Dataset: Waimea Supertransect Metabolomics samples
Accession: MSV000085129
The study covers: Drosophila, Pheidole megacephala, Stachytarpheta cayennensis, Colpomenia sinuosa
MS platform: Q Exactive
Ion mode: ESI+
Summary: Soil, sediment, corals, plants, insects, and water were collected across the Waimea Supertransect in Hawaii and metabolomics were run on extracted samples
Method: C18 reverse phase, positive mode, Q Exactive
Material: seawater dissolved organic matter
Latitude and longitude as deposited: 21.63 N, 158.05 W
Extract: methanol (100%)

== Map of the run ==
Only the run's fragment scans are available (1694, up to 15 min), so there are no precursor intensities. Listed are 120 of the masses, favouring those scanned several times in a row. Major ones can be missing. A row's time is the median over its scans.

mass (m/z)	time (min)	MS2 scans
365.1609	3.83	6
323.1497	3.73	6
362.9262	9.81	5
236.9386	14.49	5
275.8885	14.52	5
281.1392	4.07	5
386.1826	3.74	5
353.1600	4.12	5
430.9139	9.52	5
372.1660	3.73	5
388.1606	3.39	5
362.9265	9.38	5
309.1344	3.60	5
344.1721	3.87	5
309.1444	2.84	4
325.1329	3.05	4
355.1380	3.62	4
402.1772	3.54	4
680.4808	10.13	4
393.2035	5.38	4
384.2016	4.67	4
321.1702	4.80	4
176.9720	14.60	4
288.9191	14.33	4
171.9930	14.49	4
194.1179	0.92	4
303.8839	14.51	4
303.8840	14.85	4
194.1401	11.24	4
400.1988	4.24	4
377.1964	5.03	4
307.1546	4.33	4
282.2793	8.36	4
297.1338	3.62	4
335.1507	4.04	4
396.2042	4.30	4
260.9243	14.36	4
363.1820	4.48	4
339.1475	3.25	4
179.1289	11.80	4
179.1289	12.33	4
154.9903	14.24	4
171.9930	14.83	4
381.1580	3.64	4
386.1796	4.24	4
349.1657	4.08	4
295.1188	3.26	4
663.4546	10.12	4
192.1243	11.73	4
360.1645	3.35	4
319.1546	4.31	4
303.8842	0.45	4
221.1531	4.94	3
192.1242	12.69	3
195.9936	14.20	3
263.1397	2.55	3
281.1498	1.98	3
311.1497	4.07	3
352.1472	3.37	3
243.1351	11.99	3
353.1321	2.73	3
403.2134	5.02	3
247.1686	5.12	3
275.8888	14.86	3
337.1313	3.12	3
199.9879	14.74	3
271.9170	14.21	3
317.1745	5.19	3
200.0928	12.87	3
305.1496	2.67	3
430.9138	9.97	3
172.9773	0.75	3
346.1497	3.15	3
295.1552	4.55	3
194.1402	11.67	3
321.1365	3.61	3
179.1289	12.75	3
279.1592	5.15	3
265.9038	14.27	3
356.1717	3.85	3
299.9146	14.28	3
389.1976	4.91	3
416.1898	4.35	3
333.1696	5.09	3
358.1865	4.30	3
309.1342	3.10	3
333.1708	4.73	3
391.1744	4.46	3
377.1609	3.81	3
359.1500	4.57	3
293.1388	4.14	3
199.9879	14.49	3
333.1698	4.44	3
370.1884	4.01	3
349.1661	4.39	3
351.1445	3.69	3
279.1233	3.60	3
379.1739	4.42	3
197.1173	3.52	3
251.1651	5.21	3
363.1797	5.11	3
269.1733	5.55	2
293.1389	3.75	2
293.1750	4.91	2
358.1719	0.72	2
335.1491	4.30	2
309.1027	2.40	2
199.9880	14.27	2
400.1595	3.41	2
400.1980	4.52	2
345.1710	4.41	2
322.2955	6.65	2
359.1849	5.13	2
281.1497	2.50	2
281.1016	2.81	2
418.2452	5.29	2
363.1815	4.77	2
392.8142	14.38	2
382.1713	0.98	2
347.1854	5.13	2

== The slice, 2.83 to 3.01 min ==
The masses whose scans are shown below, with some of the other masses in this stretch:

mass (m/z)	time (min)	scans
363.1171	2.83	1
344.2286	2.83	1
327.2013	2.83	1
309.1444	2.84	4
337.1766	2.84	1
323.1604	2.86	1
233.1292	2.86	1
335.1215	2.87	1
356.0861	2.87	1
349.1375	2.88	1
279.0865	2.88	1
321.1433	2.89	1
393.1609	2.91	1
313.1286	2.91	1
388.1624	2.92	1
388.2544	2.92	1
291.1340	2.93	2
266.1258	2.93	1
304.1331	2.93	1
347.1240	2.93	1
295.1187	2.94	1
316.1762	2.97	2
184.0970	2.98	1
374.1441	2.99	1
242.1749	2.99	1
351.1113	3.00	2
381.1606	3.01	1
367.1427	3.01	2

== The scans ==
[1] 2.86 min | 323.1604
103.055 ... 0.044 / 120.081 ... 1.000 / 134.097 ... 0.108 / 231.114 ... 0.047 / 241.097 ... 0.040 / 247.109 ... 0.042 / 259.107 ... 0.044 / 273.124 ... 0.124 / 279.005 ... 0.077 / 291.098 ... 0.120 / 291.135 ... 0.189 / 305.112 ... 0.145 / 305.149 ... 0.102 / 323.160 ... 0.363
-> Composition C16H23N2O5+; not identified further. Another ion of the same compound would help confirm this. (p = 0.97).
Peak assignments: 323.160 C16H23N2O5+ (precursor); 291.135 C15H19N2O4+ (CH4O lost); 273.124 C15H17N2O3+; 247.109 C13H15N2O3+ (C3H8O2 lost); 231.114 C13H15N2O2+ (C3H8O3 lost); 134.097 C9H12N+; 120.081 C8H10N+; 103.055 C8H7+

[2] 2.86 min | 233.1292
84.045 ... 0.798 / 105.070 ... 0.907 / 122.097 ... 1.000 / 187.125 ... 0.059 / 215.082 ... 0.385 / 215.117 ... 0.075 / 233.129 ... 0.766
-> Likely 5-oxo-N-(2-phenylethyl)pyrrolidine-2-carboxamide, O=C1CCC(C(=O)NCCc2ccccc2)N1 (C13H16N2O2, [M+H]+). (p = 0.73). Likely class: Carboxylic acids and derivatives.
Possible structures for C13H16N2O2 [M+H]+ (probability): 0.73 5-oxo-N-(2-phenylethyl)pyrrolidine-2-carboxamide, O=C1CCC(C(=O)NCCc2ccccc2)N1; 0.27 none of these
Peak assignments: 233.129 C13H17N2O2+ (precursor); 187.125 C12H15N2+ (CH2O2 lost); 122.097 C8H12N+ from *NCCc1ccccc1; 105.070 C8H9+ from *CCc1ccccc1; 84.045 C4H6NO+ from *C1CCC(=O)N1

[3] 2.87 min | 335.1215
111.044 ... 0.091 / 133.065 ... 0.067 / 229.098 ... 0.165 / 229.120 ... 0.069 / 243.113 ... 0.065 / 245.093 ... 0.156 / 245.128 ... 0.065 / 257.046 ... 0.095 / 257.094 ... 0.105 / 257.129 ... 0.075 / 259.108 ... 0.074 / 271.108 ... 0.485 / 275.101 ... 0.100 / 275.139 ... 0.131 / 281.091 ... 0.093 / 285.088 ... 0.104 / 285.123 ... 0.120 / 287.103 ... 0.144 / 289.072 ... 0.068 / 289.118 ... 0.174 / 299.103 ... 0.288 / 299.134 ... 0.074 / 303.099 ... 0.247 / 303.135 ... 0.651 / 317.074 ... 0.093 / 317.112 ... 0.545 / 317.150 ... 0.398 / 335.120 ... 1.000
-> Precursor loses H2O to 317.112, 2 H2O to 299.103, CH2O2 to 289.118, C2H4O2 to 275.101. Formula: undetermined. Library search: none.

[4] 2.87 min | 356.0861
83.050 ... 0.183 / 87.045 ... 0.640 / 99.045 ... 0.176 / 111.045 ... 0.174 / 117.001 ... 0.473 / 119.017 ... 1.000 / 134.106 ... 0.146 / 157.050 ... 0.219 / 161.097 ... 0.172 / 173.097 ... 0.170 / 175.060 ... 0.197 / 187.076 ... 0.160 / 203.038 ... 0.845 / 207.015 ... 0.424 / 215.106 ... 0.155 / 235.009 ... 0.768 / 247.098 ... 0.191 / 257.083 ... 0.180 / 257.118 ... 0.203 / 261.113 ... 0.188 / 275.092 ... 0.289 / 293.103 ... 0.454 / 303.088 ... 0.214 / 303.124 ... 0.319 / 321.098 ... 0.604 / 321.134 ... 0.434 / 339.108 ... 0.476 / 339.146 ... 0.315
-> Fragments with one fitting formula: 111.045 C6H7O2+, 99.045 C5H7O2+, 87.045 C4H7O2+, 83.050 C5H7O+. Formula: undetermined. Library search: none.

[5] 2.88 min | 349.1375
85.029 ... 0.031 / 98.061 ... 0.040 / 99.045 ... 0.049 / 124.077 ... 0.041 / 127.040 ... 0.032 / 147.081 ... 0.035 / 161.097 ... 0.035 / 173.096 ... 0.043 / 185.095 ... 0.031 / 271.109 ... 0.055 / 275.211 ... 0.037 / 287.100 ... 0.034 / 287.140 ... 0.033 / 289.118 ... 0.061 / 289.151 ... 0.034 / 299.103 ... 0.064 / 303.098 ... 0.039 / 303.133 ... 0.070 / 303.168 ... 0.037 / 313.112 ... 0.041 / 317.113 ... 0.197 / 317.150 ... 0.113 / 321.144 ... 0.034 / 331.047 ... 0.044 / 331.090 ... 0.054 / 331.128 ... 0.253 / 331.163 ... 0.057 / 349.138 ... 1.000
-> Precursor loses H2O to 331.128, CH4O to 317.113, CH2O2 to 303.133, C2H4O2 to 289.118. Fragments with one fitting formula: 127.040 C6H7O3+, 124.077 C7H10NO+, 99.045 C5H7O2+, 98.061 C5H8NO+, 85.029 C4H5O2+. Tentative formulas, best first: C15H22N2NaO6+, score 0.11. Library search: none.

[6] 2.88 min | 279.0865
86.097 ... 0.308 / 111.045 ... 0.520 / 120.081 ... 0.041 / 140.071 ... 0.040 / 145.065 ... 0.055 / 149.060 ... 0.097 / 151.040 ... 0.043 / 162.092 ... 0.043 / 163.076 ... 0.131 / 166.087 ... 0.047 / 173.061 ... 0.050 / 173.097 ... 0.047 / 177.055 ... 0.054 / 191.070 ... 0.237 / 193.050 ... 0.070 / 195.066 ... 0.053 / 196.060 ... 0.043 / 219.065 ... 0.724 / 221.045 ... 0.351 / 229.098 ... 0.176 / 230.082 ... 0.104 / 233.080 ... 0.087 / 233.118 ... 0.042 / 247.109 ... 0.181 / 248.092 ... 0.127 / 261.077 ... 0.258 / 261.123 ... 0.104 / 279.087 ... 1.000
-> Precursor loses H2O to 261.077, C2H4O2 to 219.065. Fragments with one fitting formula: 120.081 C8H10N+, 86.097 C5H12N+. Possible markers: 86.097 (leucine or isoleucine immonium). Formula: undetermined. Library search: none.

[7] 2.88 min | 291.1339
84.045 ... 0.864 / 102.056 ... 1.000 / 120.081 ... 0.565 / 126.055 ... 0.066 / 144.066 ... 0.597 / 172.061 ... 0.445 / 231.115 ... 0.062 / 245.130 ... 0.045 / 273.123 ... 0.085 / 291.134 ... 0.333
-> Composition C15H19N2O4+; not identified further. (p = 0.93). Likely class: Carboxylic acids and derivatives.
Peak assignments: 291.134 C15H19N2O4+ (precursor); 245.130 C14H17N2O2+ (CH2O2 lost); 231.115 C13H15N2O2+ (C2H4O2 lost); 172.061 C7H10NO4+; 144.066 C6H10NO3+; 126.055 C6H8NO2+; 120.081 C8H10N+; 102.056 C4H8NO2+; 84.045 C4H6NO+

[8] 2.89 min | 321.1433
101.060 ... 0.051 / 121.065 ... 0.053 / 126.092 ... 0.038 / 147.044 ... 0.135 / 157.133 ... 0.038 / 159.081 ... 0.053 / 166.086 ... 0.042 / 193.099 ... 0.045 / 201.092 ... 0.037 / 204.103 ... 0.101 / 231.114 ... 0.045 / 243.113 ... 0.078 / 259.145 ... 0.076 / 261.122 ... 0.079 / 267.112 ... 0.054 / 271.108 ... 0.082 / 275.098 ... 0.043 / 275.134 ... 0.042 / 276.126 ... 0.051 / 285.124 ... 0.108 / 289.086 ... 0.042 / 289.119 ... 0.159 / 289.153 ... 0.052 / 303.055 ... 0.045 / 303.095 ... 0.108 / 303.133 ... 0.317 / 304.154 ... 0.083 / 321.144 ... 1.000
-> Best ion formula, uncertain: C16H21N2O5+. A better scan would help confirm this. (p = 0.78).
Peak assignments: 321.144 C16H21N2O5+ (precursor); 289.119 C15H17N2O4+ (CH4O lost); 285.124 C16H17N2O3+ (2 H2O lost); 271.108 C15H15N2O3+; 267.112 C13H17NO5+•; 259.145 C15H19N2O2+ (CH2O3 lost); 243.113 C14H15N2O2+ (C2H6O3 lost); 231.114 C13H15N2O2+ (C3H6O3 lost); 204.103 C12H14NO2+; 201.092 C13H13O2+; 193.099 C10H13N2O2+; 166.086 C9H12NO2+; 159.081 C11H11O+; 157.133 C8H17N2O+; 147.044 C9H7O2+; 126.092 C7H12NO+; 121.065 C8H9O+; 101.060 C5H9O2+

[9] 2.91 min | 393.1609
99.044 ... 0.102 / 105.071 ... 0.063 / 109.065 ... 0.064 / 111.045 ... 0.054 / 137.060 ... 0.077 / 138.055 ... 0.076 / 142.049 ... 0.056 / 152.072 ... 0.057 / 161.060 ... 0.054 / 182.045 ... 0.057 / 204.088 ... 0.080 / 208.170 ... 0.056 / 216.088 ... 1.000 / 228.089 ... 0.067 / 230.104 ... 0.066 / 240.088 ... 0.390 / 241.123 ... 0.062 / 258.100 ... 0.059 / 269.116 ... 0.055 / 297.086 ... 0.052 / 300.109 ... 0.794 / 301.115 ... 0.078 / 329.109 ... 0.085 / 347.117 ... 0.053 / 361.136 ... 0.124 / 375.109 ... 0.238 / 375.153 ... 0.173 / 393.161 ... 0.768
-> Precursor loses CH4O to 361.136. Fragments with one fitting formula: 152.072 C8H10NO2+, 105.071 C8H9+. Formula: undetermined. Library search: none.

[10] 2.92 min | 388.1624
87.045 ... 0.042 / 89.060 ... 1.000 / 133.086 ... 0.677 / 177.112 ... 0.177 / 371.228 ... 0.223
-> Ion C17H26NO9+, likely [M+NH4]+ of C17H22O9; structure open. (p = 0.87).
Peak assignments: 177.112 C8H17O4+; 133.086 C6H13O3+; 89.060 C4H9O2+; 87.045 C4H7O2+

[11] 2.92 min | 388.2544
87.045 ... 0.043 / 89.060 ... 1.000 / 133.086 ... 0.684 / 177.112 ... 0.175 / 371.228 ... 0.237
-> Best structure, with high confidence: Octaethylene glycol, OCCOCCOCCOCCOCCOCCOCCOCCO (C16H34O9, [M+NH4]+). (p = 0.91). Likely class: Organooxygen compounds.
Possible structures for C16H34O9 [M+NH4]+ (probability): 0.91 Octaethylene glycol, OCCOCCOCCOCCOCCOCCOCCOCCO; 0.09 none of these
Peak assignments: 371.228 C16H35O9+ (NH3 lost); 177.112 C8H17O4+ from *CCOCCOCCOCCO; 133.086 C6H13O3+ from *CCOCCOCCO; 89.060 C4H9O2+ from *CCOCCO; 87.045 C4H7O2+

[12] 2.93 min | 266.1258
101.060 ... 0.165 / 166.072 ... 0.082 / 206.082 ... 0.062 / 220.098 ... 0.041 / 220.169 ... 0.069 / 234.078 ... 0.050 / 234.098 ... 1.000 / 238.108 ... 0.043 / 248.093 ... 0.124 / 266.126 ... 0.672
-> Ion C11H16N5O3+, likely [M+H]+ of C11H15N5O3; structure open. (p = 0.88).
Peak assignments: 266.126 C11H16N5O3+ (precursor); 248.093 C11H12N4O3+•; 234.098 C10H12N5O2+ (CH4O lost); 166.072 C6H8N5O+; 101.060 C5H9O2+

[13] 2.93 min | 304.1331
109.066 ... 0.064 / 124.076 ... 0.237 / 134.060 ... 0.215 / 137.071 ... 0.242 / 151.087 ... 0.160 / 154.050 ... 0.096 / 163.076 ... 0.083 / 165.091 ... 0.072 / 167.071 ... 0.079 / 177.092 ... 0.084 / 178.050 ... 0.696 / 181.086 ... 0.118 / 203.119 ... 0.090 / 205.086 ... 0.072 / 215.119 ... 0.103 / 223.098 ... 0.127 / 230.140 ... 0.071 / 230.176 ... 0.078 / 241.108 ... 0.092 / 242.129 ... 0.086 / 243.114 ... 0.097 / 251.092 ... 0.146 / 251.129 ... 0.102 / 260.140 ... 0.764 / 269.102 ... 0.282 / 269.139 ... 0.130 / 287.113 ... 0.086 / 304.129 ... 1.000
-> Fragments with one fitting formula: 109.066 C7H9O+. Formula: undetermined. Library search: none.

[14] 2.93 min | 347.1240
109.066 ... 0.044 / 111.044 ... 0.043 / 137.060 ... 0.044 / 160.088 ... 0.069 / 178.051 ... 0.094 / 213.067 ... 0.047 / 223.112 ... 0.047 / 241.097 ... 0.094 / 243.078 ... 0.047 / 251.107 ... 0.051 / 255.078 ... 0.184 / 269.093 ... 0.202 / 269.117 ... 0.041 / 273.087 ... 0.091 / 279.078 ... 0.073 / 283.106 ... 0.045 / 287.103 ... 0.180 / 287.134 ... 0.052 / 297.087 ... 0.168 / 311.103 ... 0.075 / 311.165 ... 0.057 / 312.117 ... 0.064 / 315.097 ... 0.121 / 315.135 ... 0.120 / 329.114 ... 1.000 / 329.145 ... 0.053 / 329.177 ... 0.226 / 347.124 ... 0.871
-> Best ion formula, uncertain: C17H19N2O6+. (p = 0.71).
Peak assignments: 347.124 C17H19N2O6+ (precursor); 329.114 C17H17N2O5+ (H2O lost); 315.097 C16H15N2O5+ (CH4O lost); 311.103 C17H15N2O4+ (2 H2O lost); 297.087 C16H13N2O4+; 287.103 C15H15N2O4+ (C2H4O2 lost); 279.078 C16H11N2O3+; 273.087 C14H13N2O4+ (C3H6O2 lost); 269.093 C15H13N2O3+ (C2H6O3 lost); 255.078 C14H11N2O3+ (C3H8O3 lost); 243.078 C13H11N2O3+; 241.097 C14H13N2O2+; 223.112 C16H15O+; 213.067 C12H9N2O2+; 178.051 C9H8NO3+; 137.060 C8H9O2+; 111.044 C6H7O2+; 109.066 C7H9O+

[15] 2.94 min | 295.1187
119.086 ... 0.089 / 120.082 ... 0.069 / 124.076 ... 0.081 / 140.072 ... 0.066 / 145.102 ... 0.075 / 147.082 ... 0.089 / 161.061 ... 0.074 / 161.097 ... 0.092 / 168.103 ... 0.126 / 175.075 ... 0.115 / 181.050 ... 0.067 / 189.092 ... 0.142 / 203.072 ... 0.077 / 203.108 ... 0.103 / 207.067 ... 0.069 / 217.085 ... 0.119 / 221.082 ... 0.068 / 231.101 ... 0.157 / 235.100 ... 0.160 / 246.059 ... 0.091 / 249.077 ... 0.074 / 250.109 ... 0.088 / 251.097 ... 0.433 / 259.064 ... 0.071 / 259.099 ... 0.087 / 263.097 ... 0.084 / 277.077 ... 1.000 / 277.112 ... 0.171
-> Best ion formula, uncertain: C15H19O6+.

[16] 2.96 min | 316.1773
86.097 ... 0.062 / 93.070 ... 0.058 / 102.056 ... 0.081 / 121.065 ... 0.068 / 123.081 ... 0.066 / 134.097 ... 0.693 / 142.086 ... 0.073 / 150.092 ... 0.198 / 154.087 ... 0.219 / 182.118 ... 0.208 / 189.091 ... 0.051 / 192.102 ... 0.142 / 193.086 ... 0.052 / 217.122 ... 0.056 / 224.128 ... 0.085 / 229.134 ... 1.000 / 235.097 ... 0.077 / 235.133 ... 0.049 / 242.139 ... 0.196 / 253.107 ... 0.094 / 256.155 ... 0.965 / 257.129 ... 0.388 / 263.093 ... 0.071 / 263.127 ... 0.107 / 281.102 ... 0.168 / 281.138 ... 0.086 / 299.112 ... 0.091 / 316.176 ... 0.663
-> Fragments with one fitting formula: 134.097 C9H12N+, 102.056 C4H8NO2+, 93.070 C7H9+, 86.097 C5H12N+. Formula: undetermined. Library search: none.

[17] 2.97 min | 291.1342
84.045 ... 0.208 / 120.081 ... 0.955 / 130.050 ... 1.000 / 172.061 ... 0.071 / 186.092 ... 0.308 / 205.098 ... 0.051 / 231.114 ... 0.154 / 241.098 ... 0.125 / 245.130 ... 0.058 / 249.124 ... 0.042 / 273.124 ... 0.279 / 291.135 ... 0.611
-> Composition C15H19N2O4+; not identified further. (p = 0.99). Likely class: Carboxylic acids and derivatives.
Peak assignments: 291.135 C15H19N2O4+ (precursor); 273.124 C15H17N2O3+ (H2O lost); 249.124 C13H17N2O3+ (C2H2O lost); 245.130 C14H17N2O2+ (CH2O2 lost); 241.098 C14H13N2O2+; 231.114 C13H15N2O2+ (C2H4O2 lost); 205.098 C11H13N2O2+ (C4H6O2 lost); 186.092 C12H12NO+; 172.061 C7H10NO4+; 130.050 C5H8NO3+; 120.081 C8H10N+; 84.045 C4H6NO+

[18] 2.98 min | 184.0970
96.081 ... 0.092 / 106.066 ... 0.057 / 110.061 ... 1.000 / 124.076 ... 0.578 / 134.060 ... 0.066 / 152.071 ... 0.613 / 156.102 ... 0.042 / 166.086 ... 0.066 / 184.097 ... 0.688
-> Ion C9H14NO3+, likely [M+H]+ of C9H13NO3; structure open. (p = 0.82).
Peak assignments: 184.097 C9H14NO3+ (precursor); 166.086 C9H12NO2+ (H2O lost); 156.102 C8H14NO2+ (CO lost); 152.071 C8H10NO2+ (CH4O lost); 134.060 C8H8NO+; 124.076 C7H10NO+ (C2H4O2 lost); 110.061 C6H8NO+ (C3H6O2 lost); 106.066 C7H8N+ (C2H6O3 lost); 96.081 C6H10N+ (C3H4O3 lost)

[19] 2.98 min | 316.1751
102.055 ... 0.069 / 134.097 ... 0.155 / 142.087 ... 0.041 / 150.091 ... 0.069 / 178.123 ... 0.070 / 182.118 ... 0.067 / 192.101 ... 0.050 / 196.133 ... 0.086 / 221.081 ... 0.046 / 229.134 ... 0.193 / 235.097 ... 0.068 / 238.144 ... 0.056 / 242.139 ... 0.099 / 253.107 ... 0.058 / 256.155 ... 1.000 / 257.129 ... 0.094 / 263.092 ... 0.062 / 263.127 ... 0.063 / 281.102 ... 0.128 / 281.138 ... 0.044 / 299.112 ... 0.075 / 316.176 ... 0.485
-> Best ion formula, uncertain: C15H26NO6+. A better scan would help confirm this. (p = 0.69).
Peak assignments: 316.176 C15H26NO6+ (precursor); 256.155 C13H22NO4+ (C2H4O2 lost); 253.107 C13H17O5+; 242.139 C12H20NO4+ (C3H6O2 lost); 238.144 C13H20NO3+ (C2H6O3 lost); 235.097 C13H15O4+; 221.081 C12H13O4+; 196.133 C11H18NO2+; 182.118 C10H16NO2+; 178.123 C11H16NO+; 150.091 C9H12NO+

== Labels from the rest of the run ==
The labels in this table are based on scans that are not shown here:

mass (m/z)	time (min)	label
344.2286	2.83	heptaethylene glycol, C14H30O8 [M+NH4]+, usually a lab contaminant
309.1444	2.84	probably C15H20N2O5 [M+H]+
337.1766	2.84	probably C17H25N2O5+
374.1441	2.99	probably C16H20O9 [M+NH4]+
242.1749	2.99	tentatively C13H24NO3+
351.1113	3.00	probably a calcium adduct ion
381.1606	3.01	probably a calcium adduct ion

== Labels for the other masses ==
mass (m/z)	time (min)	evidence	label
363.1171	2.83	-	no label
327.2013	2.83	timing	probably [M+H]+ of the molecule that gives 344.2286 (heptaethylene glycol), usually a lab contaminant
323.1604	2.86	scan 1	probably C16H23N2O5+
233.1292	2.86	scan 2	likely 5-oxo-N-(2-phenylethyl)pyrrolidine-2-carboxamide, C13H16N2O2 [M+H]+
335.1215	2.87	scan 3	no label
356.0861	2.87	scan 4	no label
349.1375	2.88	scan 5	no label
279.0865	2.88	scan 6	no label
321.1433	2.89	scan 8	tentatively C16H21N2O5+
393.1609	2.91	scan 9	no label
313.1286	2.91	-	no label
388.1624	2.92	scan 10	probably C17H22O9 [M+NH4]+
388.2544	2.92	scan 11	Octaethylene glycol, C16H34O9 [M+NH4]+, usually a lab contaminant
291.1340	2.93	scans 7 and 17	C15H19N2O4+
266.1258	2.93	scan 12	probably C11H15N5O3 [M+H]+
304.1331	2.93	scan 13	no label
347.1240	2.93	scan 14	tentatively C17H19N2O6+
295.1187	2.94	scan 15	tentatively C15H19O6+
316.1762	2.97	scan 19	tentatively C15H26NO6+
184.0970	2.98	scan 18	probably C9H13NO3 [M+H]+
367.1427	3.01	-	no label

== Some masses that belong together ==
- At 2.83 min, 2 masses probably come from one molecule, heptaethylene glycol (C14H30O8), usually a lab contaminant: 344.2286 [M+NH4]+ and 327.2013 [M+H]+.